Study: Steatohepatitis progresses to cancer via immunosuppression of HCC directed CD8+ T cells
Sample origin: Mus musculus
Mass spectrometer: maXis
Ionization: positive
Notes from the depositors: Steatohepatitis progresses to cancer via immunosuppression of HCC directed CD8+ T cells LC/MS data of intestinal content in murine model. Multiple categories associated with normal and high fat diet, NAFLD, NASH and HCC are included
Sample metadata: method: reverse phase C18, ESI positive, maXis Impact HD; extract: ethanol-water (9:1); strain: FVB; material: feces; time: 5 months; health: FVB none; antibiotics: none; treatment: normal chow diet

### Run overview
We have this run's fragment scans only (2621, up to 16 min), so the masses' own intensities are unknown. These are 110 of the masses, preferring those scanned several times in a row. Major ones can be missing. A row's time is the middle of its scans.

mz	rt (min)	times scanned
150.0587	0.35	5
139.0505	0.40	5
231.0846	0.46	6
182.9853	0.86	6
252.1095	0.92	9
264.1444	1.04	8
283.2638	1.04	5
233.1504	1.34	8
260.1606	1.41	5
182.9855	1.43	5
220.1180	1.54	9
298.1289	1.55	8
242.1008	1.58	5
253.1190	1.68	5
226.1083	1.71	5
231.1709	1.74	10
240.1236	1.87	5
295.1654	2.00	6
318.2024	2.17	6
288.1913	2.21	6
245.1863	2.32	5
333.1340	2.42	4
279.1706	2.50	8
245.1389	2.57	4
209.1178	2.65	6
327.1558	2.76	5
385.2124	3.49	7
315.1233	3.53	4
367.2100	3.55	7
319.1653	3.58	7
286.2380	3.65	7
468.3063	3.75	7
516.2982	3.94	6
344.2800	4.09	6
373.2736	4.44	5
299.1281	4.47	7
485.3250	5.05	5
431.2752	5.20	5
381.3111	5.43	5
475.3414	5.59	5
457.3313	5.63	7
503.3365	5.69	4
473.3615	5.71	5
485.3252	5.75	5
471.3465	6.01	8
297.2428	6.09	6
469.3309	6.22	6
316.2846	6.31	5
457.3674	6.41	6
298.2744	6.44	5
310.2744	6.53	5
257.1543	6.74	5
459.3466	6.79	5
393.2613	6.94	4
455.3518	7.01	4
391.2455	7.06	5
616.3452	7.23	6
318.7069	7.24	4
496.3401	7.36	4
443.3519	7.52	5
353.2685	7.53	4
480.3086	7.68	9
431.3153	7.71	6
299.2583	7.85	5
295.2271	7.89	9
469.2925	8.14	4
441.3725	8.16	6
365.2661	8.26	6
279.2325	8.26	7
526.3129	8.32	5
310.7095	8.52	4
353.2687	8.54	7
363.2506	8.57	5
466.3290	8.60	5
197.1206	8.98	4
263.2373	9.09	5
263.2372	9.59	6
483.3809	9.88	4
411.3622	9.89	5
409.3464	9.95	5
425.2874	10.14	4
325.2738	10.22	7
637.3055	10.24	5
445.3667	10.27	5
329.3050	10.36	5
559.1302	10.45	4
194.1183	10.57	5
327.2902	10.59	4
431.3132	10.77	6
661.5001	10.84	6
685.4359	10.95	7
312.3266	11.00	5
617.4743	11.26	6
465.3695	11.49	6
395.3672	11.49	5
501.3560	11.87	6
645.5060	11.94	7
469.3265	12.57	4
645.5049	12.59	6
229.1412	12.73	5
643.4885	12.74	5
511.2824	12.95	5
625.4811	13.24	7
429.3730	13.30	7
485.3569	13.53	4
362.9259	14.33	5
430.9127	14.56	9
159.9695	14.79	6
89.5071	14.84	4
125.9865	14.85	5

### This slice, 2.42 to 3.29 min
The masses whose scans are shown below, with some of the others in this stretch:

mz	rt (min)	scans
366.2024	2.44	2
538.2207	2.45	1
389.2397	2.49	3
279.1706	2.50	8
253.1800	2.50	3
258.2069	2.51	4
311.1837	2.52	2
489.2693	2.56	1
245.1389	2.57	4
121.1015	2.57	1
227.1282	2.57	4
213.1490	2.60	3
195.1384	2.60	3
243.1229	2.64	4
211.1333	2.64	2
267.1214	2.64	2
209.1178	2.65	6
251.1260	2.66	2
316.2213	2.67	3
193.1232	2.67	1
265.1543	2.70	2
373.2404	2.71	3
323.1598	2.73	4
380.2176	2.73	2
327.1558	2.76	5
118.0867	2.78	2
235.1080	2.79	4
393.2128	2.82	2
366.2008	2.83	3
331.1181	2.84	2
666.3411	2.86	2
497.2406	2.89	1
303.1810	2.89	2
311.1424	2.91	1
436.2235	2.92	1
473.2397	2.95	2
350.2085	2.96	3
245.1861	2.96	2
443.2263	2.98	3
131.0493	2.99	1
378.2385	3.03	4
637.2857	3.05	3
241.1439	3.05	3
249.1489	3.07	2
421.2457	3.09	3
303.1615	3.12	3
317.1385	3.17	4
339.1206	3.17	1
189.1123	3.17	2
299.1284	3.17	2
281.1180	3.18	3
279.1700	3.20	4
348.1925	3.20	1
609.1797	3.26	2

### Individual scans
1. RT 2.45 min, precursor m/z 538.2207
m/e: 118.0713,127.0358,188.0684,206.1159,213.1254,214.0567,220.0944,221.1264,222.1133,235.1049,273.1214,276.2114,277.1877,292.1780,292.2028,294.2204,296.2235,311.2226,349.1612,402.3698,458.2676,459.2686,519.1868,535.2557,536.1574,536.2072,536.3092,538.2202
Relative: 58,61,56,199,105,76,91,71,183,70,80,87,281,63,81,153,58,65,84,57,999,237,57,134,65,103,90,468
Ion formula probably C25H36N3O8S+. This scan alone may not settle the call. Confidence 0.69.
Annotated peaks: 213.1254 C13H15N3+•; 214.0567 C5H12NO8+; 222.1133 C12H16NO3+; 276.2114 C13H30N3OS+; 292.2028 C16H26N3O2+; 296.2235 C17H30NO3+; 311.2226 C18H31O4+; 458.2676 C25H36N3O5+; 538.2202 precursor

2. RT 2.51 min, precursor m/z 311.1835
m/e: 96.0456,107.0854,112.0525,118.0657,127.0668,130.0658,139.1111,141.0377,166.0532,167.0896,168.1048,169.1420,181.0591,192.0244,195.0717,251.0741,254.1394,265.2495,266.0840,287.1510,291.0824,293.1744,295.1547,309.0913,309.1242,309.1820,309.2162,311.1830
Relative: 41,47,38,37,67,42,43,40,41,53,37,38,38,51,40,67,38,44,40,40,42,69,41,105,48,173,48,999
Mass differences fit H2O to 293.1744. By mass alone: 130.0658 C9H8N+, 118.0657 C8H8N+, 107.0854 C8H11+.

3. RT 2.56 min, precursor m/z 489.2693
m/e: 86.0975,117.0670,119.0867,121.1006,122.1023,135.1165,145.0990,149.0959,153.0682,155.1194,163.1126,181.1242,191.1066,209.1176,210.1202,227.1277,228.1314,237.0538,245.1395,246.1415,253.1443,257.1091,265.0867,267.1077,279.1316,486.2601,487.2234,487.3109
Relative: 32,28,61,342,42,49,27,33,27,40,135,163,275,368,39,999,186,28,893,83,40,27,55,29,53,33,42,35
The ion is C24H41O10+. Confidence 1.00.
Annotated peaks: 119.0867 C9H11+; 121.1006 C9H13+; 135.1165 C10H15+; 163.1126 C11H15O+; 191.1066 C12H15O2+; 209.1176 C12H17O3+; 227.1277 C12H19O4+; 245.1395 C12H21O5+; 265.0867 C17H13O3+

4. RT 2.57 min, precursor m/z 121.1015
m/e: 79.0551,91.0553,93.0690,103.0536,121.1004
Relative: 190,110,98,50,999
The ion is C9H13+. Confidence 1.00.
Annotated peaks: 79.0551 C6H7+; 91.0553 C7H7+; 121.1004 precursor

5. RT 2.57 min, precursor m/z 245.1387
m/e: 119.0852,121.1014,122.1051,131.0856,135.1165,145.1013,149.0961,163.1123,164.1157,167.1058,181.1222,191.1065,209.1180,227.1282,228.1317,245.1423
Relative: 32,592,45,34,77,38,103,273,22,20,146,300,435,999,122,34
The ion is C12H21O5+. Confidence 1.00.
Annotated peaks: 121.1014 C9H13+; 135.1165 C10H15+; 149.0961 C10H13O+; 163.1123 C11H15O+; 181.1222 C11H17O2+; 191.1065 C12H15O2+; 209.1180 C12H17O3+; 227.1282 C12H19O4+

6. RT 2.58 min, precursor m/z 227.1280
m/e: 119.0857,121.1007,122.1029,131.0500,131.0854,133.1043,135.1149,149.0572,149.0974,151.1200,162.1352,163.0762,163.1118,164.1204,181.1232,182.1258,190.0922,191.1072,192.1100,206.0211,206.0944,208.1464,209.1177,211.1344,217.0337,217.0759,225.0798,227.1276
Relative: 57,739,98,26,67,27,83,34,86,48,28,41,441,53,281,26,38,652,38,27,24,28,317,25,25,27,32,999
The ion is C12H19O4+. Confidence 1.00.
Annotated peaks: 119.0857 C9H11+; 121.1007 C9H13+; 131.0854 C10H11+; 163.0762 C10H11O2+; 163.1118 C11H15O+; 181.1232 C11H17O2+; 191.1072 C12H15O2+; 209.1177 C12H17O3+; 227.1276 precursor

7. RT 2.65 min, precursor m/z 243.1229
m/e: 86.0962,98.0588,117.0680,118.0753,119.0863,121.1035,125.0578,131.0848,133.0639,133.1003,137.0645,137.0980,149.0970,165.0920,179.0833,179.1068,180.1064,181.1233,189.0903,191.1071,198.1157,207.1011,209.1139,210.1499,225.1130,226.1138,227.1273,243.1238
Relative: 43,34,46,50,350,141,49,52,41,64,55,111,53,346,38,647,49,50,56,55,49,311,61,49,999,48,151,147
Likely formula C12H18O5 ([M+H]+, ion C12H19O5+). Confidence 0.94.
Annotated peaks: 119.0863 C9H11+; 131.0848 C10H11+; 149.0970 C10H13O+; 165.0920 C10H13O2+; 179.1068 C11H15O2+; 181.1233 C11H17O2+; 189.0903 C12H13O2+; 207.1011 C12H15O3+; 225.1130 C12H17O4+; 243.1238 precursor
Chance of each structure for C12H18O5 [M+H]+: O=C(O)CCC12CCCCC1(O)OC(=O)CC2, p=0.10; O=C(O)CCC1(CCC(=O)O)CCCCC1=O, p=0.09; O=C(O)CCCCC1C(=O)CCC1CC(=O)O (in silico), p=0.07; CC1CCC(CC(=O)O)C(CCC(=O)O)C1=O, p=0.05; 3-[3-(2-carboxyethyl)-2-oxocyclohexyl]propanoic acid, O=C(O)CCC1CCCC(CCC(=O)O)C1=O, p=0.04; not listed, p=0.65

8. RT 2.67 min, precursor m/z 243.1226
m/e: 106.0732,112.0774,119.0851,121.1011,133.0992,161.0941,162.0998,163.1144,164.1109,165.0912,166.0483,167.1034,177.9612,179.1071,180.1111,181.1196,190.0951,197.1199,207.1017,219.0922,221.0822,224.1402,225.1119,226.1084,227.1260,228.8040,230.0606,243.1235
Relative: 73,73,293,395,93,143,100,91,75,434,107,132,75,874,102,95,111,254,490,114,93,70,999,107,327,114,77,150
The ion is C12H19O5+. Confidence 0.99.
Annotated peaks: 119.0851 C9H11+; 121.1011 C9H13+; 165.0912 C10H13O2+; 179.1071 C11H15O2+; 207.1017 C12H15O3+; 225.1119 C12H17O4+; 243.1235 precursor
Chance of each structure for C12H18O5 [M+H]+: O=C(O)CCC12CCCCC1(O)OC(=O)CC2, p=0.14; O=C(O)CCC1(CCC(=O)O)CCCCC1=O, p=0.04; not listed, p=0.82

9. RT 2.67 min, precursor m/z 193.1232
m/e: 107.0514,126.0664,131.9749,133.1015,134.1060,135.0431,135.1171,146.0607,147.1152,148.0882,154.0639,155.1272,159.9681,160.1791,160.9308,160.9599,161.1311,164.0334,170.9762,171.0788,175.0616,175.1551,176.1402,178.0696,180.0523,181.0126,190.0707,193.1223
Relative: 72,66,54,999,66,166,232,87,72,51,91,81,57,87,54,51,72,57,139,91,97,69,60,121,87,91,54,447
Ion formula probably C12H17O2+. Confidence 0.68.
Annotated peaks: 133.1015 C10H13+; 135.1171 C10H15+; 193.1223 precursor
Chance of each structure for C12H16O2 [M+H]+: Dimethylbenzylcarbinyl acetate, CC(=O)OC(C)(C)Cc1ccccc1, p=0.25; not listed, p=0.75

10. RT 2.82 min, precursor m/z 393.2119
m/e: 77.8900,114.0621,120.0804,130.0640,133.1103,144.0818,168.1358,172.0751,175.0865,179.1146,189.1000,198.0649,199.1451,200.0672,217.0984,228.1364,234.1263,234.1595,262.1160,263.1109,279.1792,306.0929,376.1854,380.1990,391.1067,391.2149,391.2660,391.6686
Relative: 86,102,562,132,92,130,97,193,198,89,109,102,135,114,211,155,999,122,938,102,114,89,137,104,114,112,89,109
Ion formula probably C19H29N4O5+. This scan alone may not settle the call. Confidence 0.77.
Annotated peaks: 120.0804 C8H10N+; 144.0818 C10H10N+; 172.0751 C11H10NO+; 175.0865 C10H11N2O+; 179.1146 C5H15N4O3+; 199.1451 C10H19N2O2+; 200.0672 C7H10N3O4+; 217.0984 C12H13N2O2+; 234.1263 C14H18O3+•; 234.1595 C13H20N3O+; 376.1854 C19H26N3O5+
Chance of each structure for C19H28N4O5 [M+H]+: CC(C)CC(NC(=O)C(Cc1ccccc1)NC(=O)CNC(=O)CN)C(=O)O, p=0.10; Phe-Asn-Ile, CCC(C)C(NC(=O)C(CC(N)=O)NC(=O)C(N)Cc1ccccc1)C(=O)O, p=0.08; Phe-Asn-Leu, CC(C)CC(NC(=O)C(CC(N)=O)NC(=O)C(N)Cc1ccccc1)C(=O)O, p=0.05; Asn-Phe-Ile, CCC(C)C(NC(=O)C(Cc1ccccc1)NC(=O)C(N)CC(N)=O)C(=O)O, p=0.04; Asn-Phe-Leu, CC(C)CC(NC(=O)C(Cc1ccccc1)NC(=O)C(N)CC(N)=O)C(=O)O, p=0.03; not listed, p=0.70

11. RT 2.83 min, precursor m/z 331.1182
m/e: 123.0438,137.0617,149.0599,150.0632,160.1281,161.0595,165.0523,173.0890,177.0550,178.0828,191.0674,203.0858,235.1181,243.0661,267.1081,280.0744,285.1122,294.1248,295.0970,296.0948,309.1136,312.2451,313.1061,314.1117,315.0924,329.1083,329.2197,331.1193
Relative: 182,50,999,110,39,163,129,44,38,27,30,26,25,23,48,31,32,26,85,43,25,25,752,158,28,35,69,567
Likely formula C18H18O6 ([M+H]+, ion C18H19O6+). Confidence 0.94.
Annotated peaks: 123.0438 C7H7O2+; 149.0599 C9H9O2+; 161.0595 C10H9O2+; 295.0970 C18H15O4+; 313.1061 C18H17O5+; 331.1193 precursor
Chance of each structure for C18H18O6 [M+H]+: 3,4-bis[(3,4-dihydroxyphenyl)methyl]oxolan-2-one, O=C1OCC(Cc2ccc(O)c(O)c2)C1Cc1ccc(O)c(O)c1, p=0.13; O=C1OCC(Cc2cc(O)cc(O)c2)C1Cc1cc(O)cc(O)c1 (in silico), p=0.06; not listed, p=0.81

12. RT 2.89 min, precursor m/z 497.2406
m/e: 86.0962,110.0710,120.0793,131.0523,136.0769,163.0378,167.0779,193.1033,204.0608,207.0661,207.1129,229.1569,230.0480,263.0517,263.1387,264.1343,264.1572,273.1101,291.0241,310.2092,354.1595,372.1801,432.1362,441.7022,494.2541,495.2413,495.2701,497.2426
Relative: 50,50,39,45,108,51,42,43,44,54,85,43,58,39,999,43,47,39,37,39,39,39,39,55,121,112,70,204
Ion formula probably C26H33N4O6+. This scan alone may not settle the call. Confidence 0.78.
Annotated peaks: 86.0962 C5H12N+; 110.0710 C5H8N3+; 136.0769 C8H10NO+; 204.0608 C6H10N3O5+; 207.1129 C11H15N2O2+; 263.1387 C14H19N2O3+; 264.1343 C13H18N3O3+; 497.2426 precursor

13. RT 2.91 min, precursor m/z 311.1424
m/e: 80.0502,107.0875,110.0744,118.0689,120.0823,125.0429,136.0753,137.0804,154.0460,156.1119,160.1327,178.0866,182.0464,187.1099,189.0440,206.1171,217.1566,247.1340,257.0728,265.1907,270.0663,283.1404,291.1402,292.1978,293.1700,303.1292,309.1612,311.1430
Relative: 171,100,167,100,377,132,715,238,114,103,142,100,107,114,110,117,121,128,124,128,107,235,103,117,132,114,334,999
By mass alone: 80.0502 C5H6N+.

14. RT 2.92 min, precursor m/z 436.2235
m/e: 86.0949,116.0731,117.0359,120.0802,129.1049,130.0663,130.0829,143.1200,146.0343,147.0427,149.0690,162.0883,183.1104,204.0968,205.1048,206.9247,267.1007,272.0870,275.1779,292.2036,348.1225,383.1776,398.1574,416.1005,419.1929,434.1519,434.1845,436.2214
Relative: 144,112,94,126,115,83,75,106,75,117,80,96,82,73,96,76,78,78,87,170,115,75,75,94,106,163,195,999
Ion formula probably C25H30N3O4+. This scan alone may not settle the call.

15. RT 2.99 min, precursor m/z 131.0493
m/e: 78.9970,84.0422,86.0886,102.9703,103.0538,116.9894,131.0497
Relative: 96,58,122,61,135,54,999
Likely formula C9H6O ([M+H]+, ion C9H7O+).

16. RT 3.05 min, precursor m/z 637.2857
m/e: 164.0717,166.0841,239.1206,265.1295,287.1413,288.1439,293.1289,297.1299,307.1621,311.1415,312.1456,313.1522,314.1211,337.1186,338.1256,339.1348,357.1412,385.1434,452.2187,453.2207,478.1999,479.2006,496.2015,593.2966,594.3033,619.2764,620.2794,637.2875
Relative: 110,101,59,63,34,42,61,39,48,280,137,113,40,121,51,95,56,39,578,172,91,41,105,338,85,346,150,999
Likely formula C33H40N4O9 ([M+H]+, ion C33H41N4O9+). Confidence 0.91.
Annotated peaks: 164.0717 C9H10NO2+; 288.1439 C13H22NO6+; 293.1289 C18H17N2O2+; 297.1299 C10H21N2O8+; 307.1621 C11H23N4O6+; 311.1415 C21H17N3+•; 314.1211 C9H20N3O9+; 337.1186 C19H17N2O4+; 339.1348 C19H19N2O4+; 357.1412 C14H21N4O7+; 385.1434 C25H21O4+; 452.2187 C25H30N3O5+; 496.2015 C30H28N2O5+•; 593.2966 C32H41N4O7+; 619.2764 C33H39N4O8+; 637.2875 precursor
Chance of each structure for C33H40N4O9 [M+H]+: CC1=C(CCC(=O)O)C(=Cc2[nH]c(CC3NC(=O)C(C(O)CO)=C3C)c(C)c2CCC(=O)O)N=C1C=C1NC(=O)C(C)=C1CCO (in silico), p=0.06; Cc1c(C=O)[nH]c(Cc2[nH]c3c(c2C)C(=O)C(C(=O)O)C3c2[nH]c(CC3NC(=O)C(CO)C3C)c(C)c2CCC(=O)O)c1CCO (in silico), p=0.04; not listed, p=0.90

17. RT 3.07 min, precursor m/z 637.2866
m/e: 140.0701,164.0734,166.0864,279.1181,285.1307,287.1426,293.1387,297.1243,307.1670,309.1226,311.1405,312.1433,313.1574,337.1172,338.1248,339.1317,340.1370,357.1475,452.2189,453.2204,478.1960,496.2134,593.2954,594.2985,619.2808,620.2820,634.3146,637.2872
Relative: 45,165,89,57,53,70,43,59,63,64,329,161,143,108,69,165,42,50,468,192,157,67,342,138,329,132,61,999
Likely formula C33H40N4O9 ([M+H]+, ion C33H41N4O9+). Confidence 0.91.
Annotated peaks: 140.0701 C7H10NO2+; 166.0864 C9H12NO2+; 285.1307 C9H21N2O8+; 287.1426 C21H19O+; 297.1243 C17H17N2O3+; 307.1670 C16H23N2O4+; 309.1226 C18H17N2O3+; 311.1405 C18H19N2O3+; 313.1574 C21H19N3+•; 337.1172 C19H17N2O4+; 338.1248 C16H20NO7+; 452.2189 C25H30N3O5+; 478.1960 C26H28N3O6+; 496.2134 C31H30NO5+; 593.2954 C32H41N4O7+; 637.2872 precursor
Chance of each structure for C33H40N4O9 [M+H]+: CC1=C(CCC(=O)O)C(=Cc2[nH]c(CC3NC(=O)C(C(O)CO)=C3C)c(C)c2CCC(=O)O)N=C1C=C1NC(=O)C(C)=C1CCO (in silico), p=0.06; Cc1c(C=O)[nH]c(Cc2[nH]c3c(c2C)C(=O)C(C(=O)O)C3c2[nH]c(CC3NC(=O)C(CO)C3C)c(C)c2CCC(=O)O)c1CCO (in silico), p=0.04; not listed, p=0.90

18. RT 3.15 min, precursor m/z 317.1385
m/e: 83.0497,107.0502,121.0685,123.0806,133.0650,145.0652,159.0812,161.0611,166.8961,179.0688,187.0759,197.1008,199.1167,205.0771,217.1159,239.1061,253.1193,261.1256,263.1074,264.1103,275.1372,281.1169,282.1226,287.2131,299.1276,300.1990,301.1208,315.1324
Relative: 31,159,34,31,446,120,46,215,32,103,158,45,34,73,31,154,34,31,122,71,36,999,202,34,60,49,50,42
Likely formula C18H20O5 ([M+H]+, ion C18H21O5+). Confidence 0.95.
Annotated peaks: 107.0502 C7H7O+; 133.0650 C9H9O+; 145.0652 C10H9O+; 159.0812 C11H11O+; 187.0759 C12H11O2+; 239.1061 C16H15O2+; 263.1074 C18H15O2+; 281.1169 C18H17O3+; 299.1276 C18H19O4+

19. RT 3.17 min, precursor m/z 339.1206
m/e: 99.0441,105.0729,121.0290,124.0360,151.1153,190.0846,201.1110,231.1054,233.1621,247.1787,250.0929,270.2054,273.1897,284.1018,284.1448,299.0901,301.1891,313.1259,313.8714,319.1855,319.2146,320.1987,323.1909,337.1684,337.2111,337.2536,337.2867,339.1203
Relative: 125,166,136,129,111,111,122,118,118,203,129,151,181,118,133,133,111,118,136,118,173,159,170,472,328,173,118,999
Elutes with scan 18, and the two masses fit one molecule, C18H20O5, as [M+H]+ there and [M+Na]+ here. So this ion is probably C18H20NaO5+.

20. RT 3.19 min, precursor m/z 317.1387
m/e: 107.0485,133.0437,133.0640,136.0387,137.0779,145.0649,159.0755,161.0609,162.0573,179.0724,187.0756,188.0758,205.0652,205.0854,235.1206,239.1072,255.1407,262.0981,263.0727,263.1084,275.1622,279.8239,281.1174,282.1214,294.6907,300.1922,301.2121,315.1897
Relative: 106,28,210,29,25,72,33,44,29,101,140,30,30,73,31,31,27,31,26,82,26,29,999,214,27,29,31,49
Likely formula C18H20O5 ([M+H]+, ion C18H21O5+). This scan alone may not settle the call. Confidence 0.78.
Annotated peaks: 107.0485 C7H7O+; 133.0640 C9H9O+; 145.0649 C10H9O+; 161.0609 C10H9O2+; 187.0756 C12H11O2+; 205.0854 C12H13O3+; 281.1174 C18H17O3+

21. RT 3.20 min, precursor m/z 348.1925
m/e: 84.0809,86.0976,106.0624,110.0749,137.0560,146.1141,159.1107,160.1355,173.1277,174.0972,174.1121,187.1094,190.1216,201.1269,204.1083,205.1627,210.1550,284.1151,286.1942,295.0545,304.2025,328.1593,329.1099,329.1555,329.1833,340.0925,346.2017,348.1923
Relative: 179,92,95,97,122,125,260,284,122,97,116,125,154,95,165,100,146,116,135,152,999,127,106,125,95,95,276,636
Mass differences fit CO2 to 304.2025. By mass alone: 84.0809 C5H10N+.

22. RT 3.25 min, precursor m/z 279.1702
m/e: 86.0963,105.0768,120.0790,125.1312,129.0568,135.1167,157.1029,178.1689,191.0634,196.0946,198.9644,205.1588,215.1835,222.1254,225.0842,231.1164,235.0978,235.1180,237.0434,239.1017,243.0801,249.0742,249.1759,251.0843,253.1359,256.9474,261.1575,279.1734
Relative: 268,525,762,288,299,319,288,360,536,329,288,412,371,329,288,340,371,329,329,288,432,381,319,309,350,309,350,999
Ion formula probably C15H23N2O3+.

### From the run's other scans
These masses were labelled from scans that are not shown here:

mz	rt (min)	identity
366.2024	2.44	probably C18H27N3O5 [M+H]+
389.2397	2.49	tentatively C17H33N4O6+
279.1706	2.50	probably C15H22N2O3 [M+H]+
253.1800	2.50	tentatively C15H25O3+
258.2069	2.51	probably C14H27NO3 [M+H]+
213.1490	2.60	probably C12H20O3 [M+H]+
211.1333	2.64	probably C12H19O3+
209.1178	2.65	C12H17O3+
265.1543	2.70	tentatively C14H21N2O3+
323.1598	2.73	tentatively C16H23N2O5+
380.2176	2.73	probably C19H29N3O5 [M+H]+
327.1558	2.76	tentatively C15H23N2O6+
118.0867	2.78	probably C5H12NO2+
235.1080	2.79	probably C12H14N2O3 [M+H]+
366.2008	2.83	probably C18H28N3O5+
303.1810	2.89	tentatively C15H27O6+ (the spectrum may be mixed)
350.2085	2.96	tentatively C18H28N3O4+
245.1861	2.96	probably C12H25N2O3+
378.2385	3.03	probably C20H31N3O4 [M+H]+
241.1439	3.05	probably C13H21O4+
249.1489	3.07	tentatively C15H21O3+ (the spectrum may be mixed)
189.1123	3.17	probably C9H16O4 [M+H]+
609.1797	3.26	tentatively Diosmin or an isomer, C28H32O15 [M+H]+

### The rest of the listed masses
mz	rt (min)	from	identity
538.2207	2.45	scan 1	tentatively C25H36N3O8S+
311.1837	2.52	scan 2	unknown
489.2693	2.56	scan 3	C24H41O10+
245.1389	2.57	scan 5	C12H21O5+
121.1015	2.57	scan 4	C9H13+
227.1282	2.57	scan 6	C12H19O4+
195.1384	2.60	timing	probably [M+H-H2O]+ of the molecule that gives 213.1490 (C12H20O3)
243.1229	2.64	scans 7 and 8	probably C12H18O5 [M+H]+
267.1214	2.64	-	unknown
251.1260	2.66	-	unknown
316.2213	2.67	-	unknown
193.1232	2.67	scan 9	tentatively C12H17O2+
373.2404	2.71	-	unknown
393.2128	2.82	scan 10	tentatively C19H29N4O5+
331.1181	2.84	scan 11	probably C18H18O6 [M+H]+
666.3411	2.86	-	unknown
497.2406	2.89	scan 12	tentatively C26H33N4O6+
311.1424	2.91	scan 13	unknown
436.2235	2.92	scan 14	tentatively C25H30N3O4+
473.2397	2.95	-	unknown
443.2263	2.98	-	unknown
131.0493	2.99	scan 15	probably C9H6O [M+H]+
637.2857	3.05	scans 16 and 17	probably C33H40N4O9 [M+H]+
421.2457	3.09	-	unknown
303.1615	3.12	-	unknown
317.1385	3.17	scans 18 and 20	probably C18H20O5 [M+H]+
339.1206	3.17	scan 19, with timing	probably [M+Na]+ of the molecule that gives 317.1385 (C18H20O5)
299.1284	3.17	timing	probably [M+H-H2O]+ of the molecule that gives 317.1385 (C18H20O5)
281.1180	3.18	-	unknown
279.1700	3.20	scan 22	tentatively C15H23N2O3+
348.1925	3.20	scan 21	unknown

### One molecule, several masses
- At 2.60 min, 2 masses probably come from one molecule, C12H20O3: 213.1490 [M+H]+ and 195.1384 [M+H-H2O]+.
- At 3.17 min, 3 masses probably come from one molecule, C18H20O5: 317.1385 [M+H]+, 339.1206 [M+Na]+ and 299.1284 [M+H-H2O]+.